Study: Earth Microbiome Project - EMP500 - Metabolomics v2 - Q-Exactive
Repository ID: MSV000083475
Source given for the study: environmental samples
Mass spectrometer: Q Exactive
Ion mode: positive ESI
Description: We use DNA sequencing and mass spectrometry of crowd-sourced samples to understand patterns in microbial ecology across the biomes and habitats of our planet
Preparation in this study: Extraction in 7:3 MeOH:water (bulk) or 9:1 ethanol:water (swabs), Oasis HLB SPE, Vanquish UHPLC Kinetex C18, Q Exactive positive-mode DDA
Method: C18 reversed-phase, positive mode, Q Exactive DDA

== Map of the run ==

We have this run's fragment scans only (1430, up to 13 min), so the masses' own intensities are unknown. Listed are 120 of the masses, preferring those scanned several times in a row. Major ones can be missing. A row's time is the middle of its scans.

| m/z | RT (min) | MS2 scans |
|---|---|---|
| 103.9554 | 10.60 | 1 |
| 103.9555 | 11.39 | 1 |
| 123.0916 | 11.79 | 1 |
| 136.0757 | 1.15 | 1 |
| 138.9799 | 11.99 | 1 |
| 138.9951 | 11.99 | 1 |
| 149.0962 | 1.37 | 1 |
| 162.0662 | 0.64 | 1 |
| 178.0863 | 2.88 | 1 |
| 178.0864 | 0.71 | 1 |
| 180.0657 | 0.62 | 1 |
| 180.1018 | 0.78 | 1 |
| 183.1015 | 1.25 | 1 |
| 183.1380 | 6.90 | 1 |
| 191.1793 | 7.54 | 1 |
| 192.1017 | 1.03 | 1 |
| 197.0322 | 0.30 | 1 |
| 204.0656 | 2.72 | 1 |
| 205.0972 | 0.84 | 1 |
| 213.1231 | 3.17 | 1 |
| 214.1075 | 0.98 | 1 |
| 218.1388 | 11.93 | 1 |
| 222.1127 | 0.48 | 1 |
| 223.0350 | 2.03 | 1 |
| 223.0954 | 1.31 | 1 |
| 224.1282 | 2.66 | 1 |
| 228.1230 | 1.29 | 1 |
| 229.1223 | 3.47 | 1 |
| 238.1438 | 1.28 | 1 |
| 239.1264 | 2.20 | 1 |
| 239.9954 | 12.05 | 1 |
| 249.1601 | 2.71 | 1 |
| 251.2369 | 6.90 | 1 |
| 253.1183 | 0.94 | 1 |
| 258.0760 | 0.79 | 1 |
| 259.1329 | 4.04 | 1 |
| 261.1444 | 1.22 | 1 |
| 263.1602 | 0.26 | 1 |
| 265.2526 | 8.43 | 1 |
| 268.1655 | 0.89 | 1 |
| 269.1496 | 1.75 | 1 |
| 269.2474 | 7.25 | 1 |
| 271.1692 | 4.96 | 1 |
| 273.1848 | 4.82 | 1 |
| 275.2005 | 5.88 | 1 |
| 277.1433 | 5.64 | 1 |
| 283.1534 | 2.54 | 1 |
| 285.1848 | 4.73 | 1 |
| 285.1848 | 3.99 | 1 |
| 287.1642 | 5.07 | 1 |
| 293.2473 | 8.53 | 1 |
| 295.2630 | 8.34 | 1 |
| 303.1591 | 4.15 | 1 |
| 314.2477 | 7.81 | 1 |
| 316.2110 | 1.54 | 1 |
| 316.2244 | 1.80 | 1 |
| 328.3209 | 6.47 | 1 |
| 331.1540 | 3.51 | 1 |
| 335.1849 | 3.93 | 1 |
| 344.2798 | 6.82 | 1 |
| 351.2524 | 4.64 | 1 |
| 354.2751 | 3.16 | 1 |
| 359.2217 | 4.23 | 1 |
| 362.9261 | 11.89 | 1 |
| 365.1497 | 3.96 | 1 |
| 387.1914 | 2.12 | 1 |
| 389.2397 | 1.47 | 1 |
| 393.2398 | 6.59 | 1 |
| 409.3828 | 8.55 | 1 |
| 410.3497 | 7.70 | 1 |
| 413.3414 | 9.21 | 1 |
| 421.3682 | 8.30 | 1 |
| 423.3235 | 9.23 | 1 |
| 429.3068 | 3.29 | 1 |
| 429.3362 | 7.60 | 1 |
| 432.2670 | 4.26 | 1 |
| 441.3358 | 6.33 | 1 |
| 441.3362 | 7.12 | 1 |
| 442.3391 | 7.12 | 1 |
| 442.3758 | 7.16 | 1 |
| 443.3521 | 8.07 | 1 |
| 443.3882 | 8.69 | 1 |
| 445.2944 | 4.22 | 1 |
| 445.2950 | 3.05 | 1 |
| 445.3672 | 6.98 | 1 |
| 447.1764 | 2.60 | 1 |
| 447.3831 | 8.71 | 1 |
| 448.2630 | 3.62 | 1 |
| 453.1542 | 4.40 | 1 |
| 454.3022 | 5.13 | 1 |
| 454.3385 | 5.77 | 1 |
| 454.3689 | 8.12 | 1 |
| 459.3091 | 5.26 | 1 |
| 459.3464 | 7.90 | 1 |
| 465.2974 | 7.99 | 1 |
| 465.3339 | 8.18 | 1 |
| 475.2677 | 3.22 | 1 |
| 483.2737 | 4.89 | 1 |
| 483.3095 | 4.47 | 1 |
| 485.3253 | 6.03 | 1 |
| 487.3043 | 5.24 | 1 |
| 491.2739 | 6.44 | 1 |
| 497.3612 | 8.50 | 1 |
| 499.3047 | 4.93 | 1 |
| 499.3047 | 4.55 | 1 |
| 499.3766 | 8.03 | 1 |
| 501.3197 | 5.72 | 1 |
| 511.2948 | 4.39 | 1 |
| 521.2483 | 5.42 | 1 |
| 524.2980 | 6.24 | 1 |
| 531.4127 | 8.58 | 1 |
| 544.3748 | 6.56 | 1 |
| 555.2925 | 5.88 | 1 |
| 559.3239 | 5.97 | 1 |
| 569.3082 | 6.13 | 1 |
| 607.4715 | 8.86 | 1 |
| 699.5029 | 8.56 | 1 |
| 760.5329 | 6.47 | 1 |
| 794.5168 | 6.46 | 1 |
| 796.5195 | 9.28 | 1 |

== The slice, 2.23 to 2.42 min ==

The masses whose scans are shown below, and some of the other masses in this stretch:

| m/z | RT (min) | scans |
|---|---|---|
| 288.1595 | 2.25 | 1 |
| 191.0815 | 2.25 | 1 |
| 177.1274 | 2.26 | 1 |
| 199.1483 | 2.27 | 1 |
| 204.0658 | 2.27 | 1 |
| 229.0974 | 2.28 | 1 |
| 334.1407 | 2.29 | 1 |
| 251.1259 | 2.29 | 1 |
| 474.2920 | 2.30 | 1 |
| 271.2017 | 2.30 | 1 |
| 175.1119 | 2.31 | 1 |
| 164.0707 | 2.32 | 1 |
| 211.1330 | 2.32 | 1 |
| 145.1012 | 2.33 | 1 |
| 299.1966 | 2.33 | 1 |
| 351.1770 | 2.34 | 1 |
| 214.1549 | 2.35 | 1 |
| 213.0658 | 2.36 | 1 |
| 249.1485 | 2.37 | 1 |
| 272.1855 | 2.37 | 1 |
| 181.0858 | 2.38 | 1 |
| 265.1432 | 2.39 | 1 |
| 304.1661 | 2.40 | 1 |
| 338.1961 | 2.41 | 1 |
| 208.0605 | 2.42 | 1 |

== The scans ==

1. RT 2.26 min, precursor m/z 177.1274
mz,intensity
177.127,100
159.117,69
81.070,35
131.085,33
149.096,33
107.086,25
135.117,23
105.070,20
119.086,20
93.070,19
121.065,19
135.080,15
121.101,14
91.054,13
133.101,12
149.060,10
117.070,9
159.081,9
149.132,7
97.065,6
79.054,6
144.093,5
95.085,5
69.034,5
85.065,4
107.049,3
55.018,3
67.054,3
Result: Composition C12H17O+; not identified further.
Annotated peaks:
  177.127 C12H17O+ precursor
  149.132 C11H17+ (loss of CO)
  149.096 C10H13O+ (loss of C2H4)
  135.080 C9H11O+ (loss of C3H6)
  131.085 C10H11+ (loss of C2H6O)
  121.065 C8H9O+ (loss of C4H8)
  119.086 C9H11+ (loss of C3H6O)
  117.070 C9H9+ (loss of C3H8O)
  107.086 C8H11+ (loss of C4H6O)
  107.049 C7H7O+ (loss of C5H10)
  105.070 C8H9+ (loss of C4H8O)
  97.065 C6H9O+ (loss of C6H8)
  95.085 C7H11+ (loss of C5H6O)
  93.070 C7H9+ (loss of C5H8O)
  91.054 C7H7+ (loss of C5H10O)
  85.065 C5H9O+ (loss of C7H8)
  81.070 C6H9+ (loss of C6H8O)
  79.054 C6H7+ (loss of C6H10O)
  69.034 C4H5O+
  67.054 C5H7+
  55.018 C3H3O+

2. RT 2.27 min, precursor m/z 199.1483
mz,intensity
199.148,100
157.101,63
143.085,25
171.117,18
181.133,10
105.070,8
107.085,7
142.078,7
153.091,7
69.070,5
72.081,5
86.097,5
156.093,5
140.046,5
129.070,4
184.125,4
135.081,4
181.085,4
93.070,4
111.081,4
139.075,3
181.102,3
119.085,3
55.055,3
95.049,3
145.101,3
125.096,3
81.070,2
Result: Composition C15H19+; not identified further.
Annotated peaks:
  199.148 C15H19+ precursor
  171.117 C13H15+ (loss of C2H4)
  157.101 C12H13+ (loss of C3H6)
  143.085 C11H11+ (loss of C4H8)
  142.078 C11H10+•
  129.070 C10H9+ (loss of C5H10)
  119.085 C9H11+ (loss of C6H8)
  107.085 C8H11+ (loss of C7H8)
  105.070 C8H9+ (loss of C7H10)
  93.070 C7H9+
  69.070 C5H9+
  55.055 C4H7+

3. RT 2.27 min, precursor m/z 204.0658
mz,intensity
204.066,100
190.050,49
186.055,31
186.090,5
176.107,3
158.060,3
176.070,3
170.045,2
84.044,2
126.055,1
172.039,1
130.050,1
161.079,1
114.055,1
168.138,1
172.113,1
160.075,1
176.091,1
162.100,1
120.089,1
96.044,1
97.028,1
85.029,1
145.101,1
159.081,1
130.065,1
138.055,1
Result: Likely formula C11H9NO3 ([M+H]+, ion C11H10NO3+).
Annotated peaks:
  204.066 C11H10NO3+ precursor
  190.050 C10H8NO3+ (loss of CH2)
  186.055 C11H8NO2+ (loss of H2O)
  176.070 C10H10NO2+ (loss of CO)
  158.060 C10H8NO+ (loss of CH2O2)

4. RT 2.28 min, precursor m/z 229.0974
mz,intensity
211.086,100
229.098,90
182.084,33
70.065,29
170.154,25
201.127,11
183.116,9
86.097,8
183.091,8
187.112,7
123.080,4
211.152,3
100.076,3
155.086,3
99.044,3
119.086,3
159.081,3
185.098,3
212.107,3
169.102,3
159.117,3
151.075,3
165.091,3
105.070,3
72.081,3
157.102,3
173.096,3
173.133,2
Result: Likely formula C13H12N2O2 ([M+H]+, ion C13H13N2O2+).
Annotated peaks:
  229.098 C13H13N2O2+ precursor
  211.086 C13H11N2O+ (loss of H2O)
  183.091 C12H11N2+ (loss of CH2O2)
  182.084 C12H10N2+•
  70.065 C4H8N+
Ranked candidates for C13H12N2O2 [M+H]+:
  2-(2-aminoanilino)benzoic acid, Nc1ccccc1Nc1ccccc1C(=O)O (0.18)
  1-(9H-pyrido[3,4-b]indol-1-yl)ethane-1,2-diol, OCC(O)c1nccc2c1[nH]c1ccccc12 (0.09)
  9-amino-1,2-dihydroacridine-1,2-diol, Nc1c2c(nc3ccccc13)C=CC(O)C2O (0.09)
  not listed (0.64)

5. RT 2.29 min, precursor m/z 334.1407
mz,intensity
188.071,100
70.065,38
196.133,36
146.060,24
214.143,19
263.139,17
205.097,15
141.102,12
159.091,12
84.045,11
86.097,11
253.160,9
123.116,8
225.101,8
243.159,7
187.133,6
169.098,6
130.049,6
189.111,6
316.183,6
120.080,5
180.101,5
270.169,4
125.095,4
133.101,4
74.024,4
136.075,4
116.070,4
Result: Low-mass fragments fit 159.091 C10H11N2+, 141.102 C7H13N2O+, 86.097 C5H12N+, 84.045 C4H6NO+, 70.065 C4H8N+. Commonly read as 70.065 (proline immonium), though other structures fit. Ranked ion formulas (unconfirmed): C16H20N3O5+ 0.43. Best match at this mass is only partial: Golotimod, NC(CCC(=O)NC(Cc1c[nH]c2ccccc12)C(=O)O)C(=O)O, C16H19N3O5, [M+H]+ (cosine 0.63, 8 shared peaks).

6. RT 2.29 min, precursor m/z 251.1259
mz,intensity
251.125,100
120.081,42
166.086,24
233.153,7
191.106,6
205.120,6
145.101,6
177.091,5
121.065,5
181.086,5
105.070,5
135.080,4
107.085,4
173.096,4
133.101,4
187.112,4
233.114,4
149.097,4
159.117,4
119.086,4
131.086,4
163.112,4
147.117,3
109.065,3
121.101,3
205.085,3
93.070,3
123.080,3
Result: Precursor loses CH2O2 to 205.120. Low-mass fragments fit 135.080 C9H11O+, 131.086 C10H11+, 123.080 C8H11O+, 121.065 C8H9O+, 120.081 C8H10N+, 109.065 C7H9O+, 107.085 C8H11+, 93.070 C7H9+. Commonly read as 120.081 (phenylalanine immonium), though other structures fit.

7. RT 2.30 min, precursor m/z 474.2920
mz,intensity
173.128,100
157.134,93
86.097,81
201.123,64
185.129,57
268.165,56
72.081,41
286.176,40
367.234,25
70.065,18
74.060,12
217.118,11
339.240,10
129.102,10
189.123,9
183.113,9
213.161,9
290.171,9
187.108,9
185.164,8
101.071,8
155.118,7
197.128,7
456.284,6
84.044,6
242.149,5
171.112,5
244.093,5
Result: Likely formula C21H39N5O7 ([M+H]+, ion C21H40N5O7+). Likely class: Carboxylic acids and derivatives.
Annotated peaks:
  367.234 C18H31N4O4+
  339.240 C17H31N4O3+
  290.171 C12H24N3O5+
  286.176 C13H24N3O4+
  268.165 C13H22N3O3+
  244.093 C9H14N3O5+
  242.149 C11H20N3O3+
  217.118 C9H17N2O4+
  213.161 C11H21N2O2+
  201.123 C9H17N2O3+
  197.128 C10H17N2O2+
  189.123 C8H17N2O3+
  187.108 C8H15N2O3+
  185.164 C10H21N2O+
  185.129 C9H17N2O2+
  183.113 C9H15N2O2+
  171.112 C8H15N2O2+
  157.134 C8H17N2O+
  155.118 C8H15N2O+
  129.102 C6H13N2O+
  101.071 C4H9N2O+
  86.097 C5H12N+
  84.044 C4H6NO+
  74.060 C3H8NO+
  72.081 C4H10N+
  70.065 C4H8N+
Ranked candidates for C21H39N5O7 [M+H]+:
  CC(C)CC(NC(=O)C(C)N)C(=O)NC(C(=O)NC(C(=O)NC(C)C(=O)O)C(C)C)C(C)O (in silico) (0.14)
  not listed (0.86)

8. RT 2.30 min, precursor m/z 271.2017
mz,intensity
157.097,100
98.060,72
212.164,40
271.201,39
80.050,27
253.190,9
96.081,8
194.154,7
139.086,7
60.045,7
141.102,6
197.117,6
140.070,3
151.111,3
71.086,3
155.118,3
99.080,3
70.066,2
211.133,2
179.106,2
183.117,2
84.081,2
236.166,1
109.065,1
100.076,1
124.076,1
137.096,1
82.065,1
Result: Best ion formula, uncertain: C14H27N2O3+.
Annotated peaks:
  271.201 C14H27N2O3+ precursor
  253.190 C14H25N2O2+ (loss of H2O)
  212.164 C12H22NO2+ (loss of C2H5NO)
  197.117 C11H17O3+ (loss of C3H10N2)
  194.154 C12H20NO+ (loss of C2H7NO2)
  157.097 C7H13N2O2+
  141.102 C7H13N2O+
  139.086 C7H11N2O+
  98.060 C5H8NO+
  96.081 C6H10N+
  80.050 C5H6N+
  60.045 C2H6NO+

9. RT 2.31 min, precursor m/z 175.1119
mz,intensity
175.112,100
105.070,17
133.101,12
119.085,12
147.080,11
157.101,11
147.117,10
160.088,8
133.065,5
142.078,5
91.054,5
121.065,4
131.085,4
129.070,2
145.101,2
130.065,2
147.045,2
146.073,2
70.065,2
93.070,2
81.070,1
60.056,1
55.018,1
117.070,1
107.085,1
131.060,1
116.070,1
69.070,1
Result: Composition C12H15O+; not identified further.
Annotated peaks:
  175.112 C12H15O+ precursor
  160.088 C11H12O+•
  157.101 C12H13+ (loss of H2O)
  147.080 C10H11O+ (loss of C2H4)
  146.073 C10H10O+•
  142.078 C11H10+•
  133.065 C9H9O+ (loss of C3H6)
  131.085 C10H11+ (loss of C2H4O)
  129.070 C10H9+ (loss of C2H6O)
  121.065 C8H9O+ (loss of C4H6)
  119.085 C9H11+ (loss of C3H4O)
  117.070 C9H9+ (loss of C3H6O)
  107.085 C8H11+ (loss of C4H4O)
  105.070 C8H9+ (loss of C4H6O)
  93.070 C7H9+ (loss of C5H6O)
  91.054 C7H7+ (loss of C5H8O)
  81.070 C6H9+ (loss of C6H6O)
  69.070 C5H9+
  55.018 C3H3O+

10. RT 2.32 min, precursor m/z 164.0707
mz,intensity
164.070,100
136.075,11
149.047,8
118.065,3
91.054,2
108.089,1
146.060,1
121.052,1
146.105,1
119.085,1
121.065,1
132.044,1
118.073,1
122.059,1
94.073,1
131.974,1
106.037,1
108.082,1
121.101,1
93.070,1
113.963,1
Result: Composition C9H10NO2+; not identified further.
Annotated peaks:
  164.070 C9H10NO2+ precursor
  149.047 C8H7NO2+•
  146.060 C9H8NO+ (loss of H2O)
  136.075 C8H10NO+ (loss of CO)
  132.044 C8H6NO+ (loss of CH4O)
  122.059 C7H8NO+ (loss of C2H2O)
  121.065 C8H9O+ (loss of HNCO)
  118.065 C8H8N+ (loss of CH2O2)
  108.082 C7H10N+ (loss of C2O2)
  93.070 C7H9+ (loss of C2HNO2)
  91.054 C7H7+ (loss of C2H3NO2)
Ranked candidates:
  Adrenalone, CNCC(=O)c1ccc(O)c(O)c1 as [M+H-H2O]+ (0.23)
  Cc1c2oc3c1NC(=O)C3(C)C2 as [M+H]+ (0.09)
  7-hydroxy-4-methyl-1,3-dihydroindol-2-one, Cc1ccc(O)c2c1CC(=O)N2 as [M+H]+ (0.08)
  not listed (0.60)

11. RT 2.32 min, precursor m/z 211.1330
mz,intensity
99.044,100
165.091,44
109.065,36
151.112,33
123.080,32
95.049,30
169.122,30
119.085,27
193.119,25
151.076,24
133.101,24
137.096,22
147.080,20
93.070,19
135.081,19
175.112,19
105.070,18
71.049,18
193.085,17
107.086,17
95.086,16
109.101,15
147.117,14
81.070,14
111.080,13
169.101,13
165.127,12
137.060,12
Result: Precursor loses 2 H2O to 175.112, C2H2O to 169.122, C2H6O to 165.091, C2H4O2 to 151.112. Low-mass fragments fit 169.122 C10H17O2+, 165.127 C11H17O+, 165.091 C10H13O2+, 151.112 C10H15O+, 151.076 C9H11O2+, 137.060 C8H9O2+, 135.081 C9H11O+, 123.080 C8H11O+, 119.085 C9H11+, 111.080 C7H11O+, 109.101 C8H13+, 109.065 C7H9O+, 107.086 C8H11+, 105.070 C8H9+, 99.044 C5H7O2+, 95.086 C7H11+, 95.049 C6H7O+, 93.070 C7H9+, 81.070 C6H9+, 71.049 C4H7O+.

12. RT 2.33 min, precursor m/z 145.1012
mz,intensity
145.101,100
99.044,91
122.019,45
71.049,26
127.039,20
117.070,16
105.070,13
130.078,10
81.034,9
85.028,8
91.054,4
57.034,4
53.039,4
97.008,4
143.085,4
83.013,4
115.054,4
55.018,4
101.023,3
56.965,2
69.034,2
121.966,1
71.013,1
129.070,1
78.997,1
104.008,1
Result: Best ion formula, uncertain: C11H13+. Much of the strong signal is not assigned to this ion.

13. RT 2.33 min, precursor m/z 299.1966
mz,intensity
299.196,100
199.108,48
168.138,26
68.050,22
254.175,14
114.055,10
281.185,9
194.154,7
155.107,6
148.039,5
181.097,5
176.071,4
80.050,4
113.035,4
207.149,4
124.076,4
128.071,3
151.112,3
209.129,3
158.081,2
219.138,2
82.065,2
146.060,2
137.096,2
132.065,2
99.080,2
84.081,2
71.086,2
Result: Composition C15H27N2O4+; not identified further.
Annotated peaks:
  299.196 C15H27N2O4+ precursor
  281.185 C15H25N2O3+ (loss of H2O)
  254.175 C14H24NO3+ (loss of CH3NO)
  219.138 C14H19O2+
  209.129 C11H17N2O2+ (loss of C4H10O2)
  207.149 C12H19N2O+ (loss of C3H8O3)
  199.108 C9H15N2O3+
  194.154 C12H20NO+
  181.097 C9H13N2O2+
  168.138 C10H18NO+
  158.081 C7H12NO3+
  155.107 C9H15O2+
  151.112 C10H15O+
  148.039 C8H6NO2+
  146.060 C9H8NO+
  137.096 C9H13O+
  132.065 C5H10NO3+
  128.071 C6H10NO2+
  124.076 C7H10NO+
  114.055 C5H8NO2+
  113.035 C4H5N2O2+
  99.080 C6H11O+
  84.081 C5H10N+
  82.065 C5H8N+
  80.050 C5H6N+
  71.086 C5H11+
  68.050 C4H6N+

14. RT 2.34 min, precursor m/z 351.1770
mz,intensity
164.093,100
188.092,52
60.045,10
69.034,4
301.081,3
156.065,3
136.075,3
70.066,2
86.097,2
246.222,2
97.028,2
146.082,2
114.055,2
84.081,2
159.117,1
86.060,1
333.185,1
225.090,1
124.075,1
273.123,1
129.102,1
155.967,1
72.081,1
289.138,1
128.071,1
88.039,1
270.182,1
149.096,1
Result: Low-mass fragments fit 164.093 C7H10N5+, 60.045 C2H6NO+.

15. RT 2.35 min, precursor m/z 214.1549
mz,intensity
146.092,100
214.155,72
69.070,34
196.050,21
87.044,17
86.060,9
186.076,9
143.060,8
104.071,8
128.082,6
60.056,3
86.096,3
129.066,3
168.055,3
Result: Likely formula C10H19N3O2 ([M+H]+, ion C10H20N3O2+).
Annotated peaks:
  214.155 C10H20N3O2+ precursor
  146.092 C5H12N3O2+ (loss of C5H8)
  128.082 C5H10N3O+ (loss of C5H10O)
  104.071 C4H10NO2+
  87.044 C4H7O2+
  86.060 C4H8NO+
  69.070 C5H9+
Ranked candidates for C10H19N3O2 [M+H]+:
  CC(C)=CCNC(N)=NCCCC(=O)O (0.21)
  N-(3-carboxypropyl)-N-(3-methyl-2-butenyl) guanidine, CC(C)=CCN(CCCC(=O)O)C(=N)N (0.10)
  CC(C)=CCOC(=O)CCCN=C(N)N (in silico) (0.06)
  not listed (0.63)

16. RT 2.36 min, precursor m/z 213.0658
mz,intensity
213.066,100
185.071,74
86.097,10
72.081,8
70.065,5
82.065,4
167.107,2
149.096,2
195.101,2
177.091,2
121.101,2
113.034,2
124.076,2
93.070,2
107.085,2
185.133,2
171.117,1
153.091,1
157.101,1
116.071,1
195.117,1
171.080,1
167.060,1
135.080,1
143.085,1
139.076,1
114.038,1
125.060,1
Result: Best ion formula, uncertain: C12H9N2O2+. The call may need more than this one scan.
Annotated peaks:
  213.066 C12H9N2O2+ precursor
  185.071 C11H9N2O+ (loss of CO)
Ranked candidates for C12H8N2O2 [M+H]+:
  9H-pyrido[3,4-b]indole-3-carboxylic acid, O=C(O)c1cc2c(cn1)[nH]c1ccccc12 (0.22)
  9H-Pyrido[3,4-b]indole-1-carboxylic acid, O=C(O)c1nccc2c1[nH]c1ccccc12 (0.03)
  not listed (0.75)

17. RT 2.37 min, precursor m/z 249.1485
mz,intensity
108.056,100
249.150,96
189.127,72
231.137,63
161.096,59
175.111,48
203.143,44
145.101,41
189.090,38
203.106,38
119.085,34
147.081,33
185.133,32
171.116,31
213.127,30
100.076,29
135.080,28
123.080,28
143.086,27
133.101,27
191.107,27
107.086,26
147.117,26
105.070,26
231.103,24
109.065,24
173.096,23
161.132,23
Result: Precursor loses H2O to 231.137, CH2O2 to 203.143, C2H6O to 203.106, C2H4O2 to 189.127. Low-mass fragments fit 143.086 C11H11+, 135.080 C9H11O+, 123.080 C8H11O+, 119.085 C9H11+, 109.065 C7H9O+, 107.086 C8H11+, 105.070 C8H9+, 100.076 C5H10NO+.

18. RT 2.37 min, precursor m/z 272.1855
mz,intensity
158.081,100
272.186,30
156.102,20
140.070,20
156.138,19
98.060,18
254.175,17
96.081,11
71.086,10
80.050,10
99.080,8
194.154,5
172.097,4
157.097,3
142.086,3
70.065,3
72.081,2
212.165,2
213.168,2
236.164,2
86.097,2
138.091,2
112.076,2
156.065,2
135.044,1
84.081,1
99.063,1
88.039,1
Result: Likely formula C14H25NO4 ([M+H]+, ion C14H26NO4+).
Annotated peaks:
  272.186 C14H26NO4+ precursor
  254.175 C14H24NO3+ (loss of H2O)
  194.154 C12H20NO+ (loss of C2H6O3)
  158.081 C7H12NO3+
  156.138 C9H18NO+
  156.102 C8H14NO2+
  140.070 C7H10NO2+
  99.080 C6H11O+
  98.060 C5H8NO+
  96.081 C6H10N+
  80.050 C5H6N+
  71.086 C5H11+

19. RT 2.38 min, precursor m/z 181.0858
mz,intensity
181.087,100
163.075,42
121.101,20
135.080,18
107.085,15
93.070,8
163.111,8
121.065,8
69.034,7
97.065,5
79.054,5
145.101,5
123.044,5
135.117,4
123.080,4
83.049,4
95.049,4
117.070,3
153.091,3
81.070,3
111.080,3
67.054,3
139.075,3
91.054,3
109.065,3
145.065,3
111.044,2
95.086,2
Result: Composition C10H13O3+; not identified further.
Annotated peaks:
  181.087 C10H13O3+ precursor
  163.075 C10H11O2+ (loss of H2O)
  153.091 C9H13O2+ (loss of CO)
  145.065 C10H9O+ (loss of 2 H2O)
  139.075 C8H11O2+ (loss of C2H2O)
  135.080 C9H11O+ (loss of CH2O2)
  123.080 C8H11O+ (loss of C2H2O2)
  123.044 C7H7O2+ (loss of C3H6O)
  121.065 C8H9O+ (loss of C2H4O2)
  117.070 C9H9+ (loss of CH2O2 + H2O)
  111.080 C7H11O+ (loss of C3H2O2)
  111.044 C6H7O2+ (loss of C4H6O)
  109.065 C7H9O+ (loss of C3H4O2)
  107.085 C8H11+ (loss of C2H2O3)
  97.065 C6H9O+ (loss of C4H4O2)
  95.086 C7H11+ (loss of C3H2O3)
  95.049 C6H7O+ (loss of C4H6O2)
  93.070 C7H9+ (loss of C3H4O3)
  91.054 C7H7+ (loss of C3H6O3)
  83.049 C5H7O+ (loss of C5H6O2)
  81.070 C6H9+
  79.054 C6H7+
  69.034 C4H5O+
  67.054 C5H7+

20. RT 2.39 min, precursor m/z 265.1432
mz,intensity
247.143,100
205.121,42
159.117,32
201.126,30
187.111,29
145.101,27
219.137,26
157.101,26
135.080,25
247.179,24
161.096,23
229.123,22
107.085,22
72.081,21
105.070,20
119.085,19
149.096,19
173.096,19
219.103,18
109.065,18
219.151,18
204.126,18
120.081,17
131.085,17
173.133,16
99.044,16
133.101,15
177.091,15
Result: Precursor loses 2 H2O to 229.123, CH2O2 to 219.137, C2H4O2 to 205.121, CH2O2 + H2O to 201.126. Low-mass fragments fit 157.101 C12H13+, 149.096 C10H13O+, 135.080 C9H11O+, 131.085 C10H11+, 120.081 C8H10N+, 119.085 C9H11+, 109.065 C7H9O+, 107.085 C8H11+, 105.070 C8H9+, 99.044 C5H7O2+, 72.081 C4H10N+. Commonly read as 120.081 (phenylalanine immonium), though other structures fit.

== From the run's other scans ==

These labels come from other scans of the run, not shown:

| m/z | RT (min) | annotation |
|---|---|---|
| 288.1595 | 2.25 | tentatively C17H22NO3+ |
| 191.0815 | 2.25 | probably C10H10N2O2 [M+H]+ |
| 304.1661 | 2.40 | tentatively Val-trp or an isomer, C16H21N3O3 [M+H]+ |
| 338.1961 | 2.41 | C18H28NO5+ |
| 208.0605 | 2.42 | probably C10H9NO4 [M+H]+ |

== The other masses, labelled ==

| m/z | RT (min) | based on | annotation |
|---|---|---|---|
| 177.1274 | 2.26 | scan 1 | C12H17O+ |
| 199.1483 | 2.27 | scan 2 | C15H19+ |
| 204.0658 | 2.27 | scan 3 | probably C11H9NO3 [M+H]+ |
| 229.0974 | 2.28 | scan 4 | probably C13H12N2O2 [M+H]+ |
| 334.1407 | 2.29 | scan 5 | not assigned |
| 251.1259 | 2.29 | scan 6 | not assigned |
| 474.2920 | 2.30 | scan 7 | probably C21H39N5O7 [M+H]+ |
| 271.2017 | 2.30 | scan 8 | tentatively C14H27N2O3+ |
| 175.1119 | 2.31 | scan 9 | C12H15O+ |
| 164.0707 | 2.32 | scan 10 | C9H10NO2+ |
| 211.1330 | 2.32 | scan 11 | not assigned |
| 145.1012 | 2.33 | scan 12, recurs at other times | tentatively C11H13+ (the spectrum may be mixed) (perhaps background, or a peak's tail) |
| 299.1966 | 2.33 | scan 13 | C15H27N2O4+ |
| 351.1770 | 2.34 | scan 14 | not assigned |
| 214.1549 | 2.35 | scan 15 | probably C10H19N3O2 [M+H]+ |
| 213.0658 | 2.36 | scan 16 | tentatively C12H9N2O2+ |
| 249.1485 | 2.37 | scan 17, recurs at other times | not assigned (perhaps background, or a peak's tail) |
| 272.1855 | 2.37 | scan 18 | probably C14H25NO4 [M+H]+ |
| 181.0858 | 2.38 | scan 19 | C10H13O3+ |
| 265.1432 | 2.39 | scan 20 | not assigned |